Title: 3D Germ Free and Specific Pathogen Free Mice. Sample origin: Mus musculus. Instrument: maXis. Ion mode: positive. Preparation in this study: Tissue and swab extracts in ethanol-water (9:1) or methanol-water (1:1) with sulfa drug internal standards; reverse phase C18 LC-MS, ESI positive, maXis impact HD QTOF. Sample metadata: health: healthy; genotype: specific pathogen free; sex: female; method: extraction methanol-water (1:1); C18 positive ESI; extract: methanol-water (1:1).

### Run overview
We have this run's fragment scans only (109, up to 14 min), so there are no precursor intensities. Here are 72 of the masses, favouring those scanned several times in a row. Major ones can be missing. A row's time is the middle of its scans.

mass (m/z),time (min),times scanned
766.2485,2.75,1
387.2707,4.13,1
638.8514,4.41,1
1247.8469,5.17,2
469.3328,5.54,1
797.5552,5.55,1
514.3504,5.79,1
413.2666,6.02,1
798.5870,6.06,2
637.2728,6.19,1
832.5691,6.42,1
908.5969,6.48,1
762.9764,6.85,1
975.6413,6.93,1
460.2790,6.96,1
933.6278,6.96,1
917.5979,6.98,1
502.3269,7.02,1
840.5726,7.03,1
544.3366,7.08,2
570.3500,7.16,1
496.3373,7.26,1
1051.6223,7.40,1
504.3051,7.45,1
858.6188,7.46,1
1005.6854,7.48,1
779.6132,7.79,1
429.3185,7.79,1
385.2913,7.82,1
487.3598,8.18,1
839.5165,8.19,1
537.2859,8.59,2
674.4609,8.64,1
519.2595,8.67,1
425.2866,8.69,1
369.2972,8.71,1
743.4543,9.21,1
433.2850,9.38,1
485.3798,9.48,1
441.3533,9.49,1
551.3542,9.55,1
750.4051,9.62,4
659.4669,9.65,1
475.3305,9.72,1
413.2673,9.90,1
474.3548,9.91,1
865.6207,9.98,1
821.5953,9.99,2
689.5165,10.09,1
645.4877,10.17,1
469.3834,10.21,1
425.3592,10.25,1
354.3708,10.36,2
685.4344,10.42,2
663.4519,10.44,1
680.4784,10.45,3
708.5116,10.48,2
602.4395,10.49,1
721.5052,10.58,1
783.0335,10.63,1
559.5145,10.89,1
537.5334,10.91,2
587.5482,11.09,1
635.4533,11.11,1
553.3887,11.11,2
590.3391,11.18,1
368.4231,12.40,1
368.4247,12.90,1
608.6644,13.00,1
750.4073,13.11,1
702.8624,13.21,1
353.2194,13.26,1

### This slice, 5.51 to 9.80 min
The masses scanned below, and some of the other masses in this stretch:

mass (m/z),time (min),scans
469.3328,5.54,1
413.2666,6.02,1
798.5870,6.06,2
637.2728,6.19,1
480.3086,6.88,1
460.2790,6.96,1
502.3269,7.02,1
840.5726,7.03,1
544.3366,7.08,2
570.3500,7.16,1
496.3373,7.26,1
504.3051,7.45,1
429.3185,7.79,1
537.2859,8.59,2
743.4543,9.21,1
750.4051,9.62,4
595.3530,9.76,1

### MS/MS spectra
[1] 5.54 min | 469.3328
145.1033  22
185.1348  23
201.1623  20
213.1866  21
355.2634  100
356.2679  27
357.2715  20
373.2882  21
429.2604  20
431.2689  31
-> No confident formula. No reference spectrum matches.

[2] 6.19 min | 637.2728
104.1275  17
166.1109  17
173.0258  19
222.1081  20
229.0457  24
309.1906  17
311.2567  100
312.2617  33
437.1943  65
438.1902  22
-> No confident formula. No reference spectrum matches.

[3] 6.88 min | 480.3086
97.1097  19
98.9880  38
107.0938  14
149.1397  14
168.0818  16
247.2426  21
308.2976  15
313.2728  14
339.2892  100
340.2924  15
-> Ion formula probably C23H47NO7P+.

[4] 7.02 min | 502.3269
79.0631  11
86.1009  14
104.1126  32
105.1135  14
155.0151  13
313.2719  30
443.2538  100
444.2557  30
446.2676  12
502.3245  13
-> Tentatively the lipid LPC O-16:1 (C24H50NO6P, [M+Na]+). Confidence 0.58.
Peaks: 313.2719 C19H37O3+ | 443.2538 C21H41NaO6P+ loss of C3H9N | 502.3245 C24H50NNaO6P+ precursor

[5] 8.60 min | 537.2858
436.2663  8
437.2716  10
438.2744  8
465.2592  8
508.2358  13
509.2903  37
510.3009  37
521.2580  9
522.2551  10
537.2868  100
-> Ion formula probably C33H37N4O3+.

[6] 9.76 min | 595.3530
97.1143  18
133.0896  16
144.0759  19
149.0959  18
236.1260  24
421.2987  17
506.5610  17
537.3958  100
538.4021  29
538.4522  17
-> By mass alone: 144.0759 C5H10N3O2+. No confident formula. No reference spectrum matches.

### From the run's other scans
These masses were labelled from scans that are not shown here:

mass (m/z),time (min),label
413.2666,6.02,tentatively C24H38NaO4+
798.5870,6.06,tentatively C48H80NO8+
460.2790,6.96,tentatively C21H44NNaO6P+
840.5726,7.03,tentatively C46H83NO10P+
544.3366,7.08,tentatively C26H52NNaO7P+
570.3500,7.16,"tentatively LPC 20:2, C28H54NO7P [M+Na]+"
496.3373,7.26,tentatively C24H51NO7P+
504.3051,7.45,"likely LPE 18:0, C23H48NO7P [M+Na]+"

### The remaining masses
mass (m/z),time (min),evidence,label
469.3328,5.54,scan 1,no label
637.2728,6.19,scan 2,no label
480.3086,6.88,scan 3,tentatively C23H47NO7P+
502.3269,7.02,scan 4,"tentatively LPC O-16:1, C24H50NO6P [M+Na]+"
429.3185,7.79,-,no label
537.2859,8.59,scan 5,tentatively C33H37N4O3+
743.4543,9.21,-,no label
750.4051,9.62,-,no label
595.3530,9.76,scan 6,no label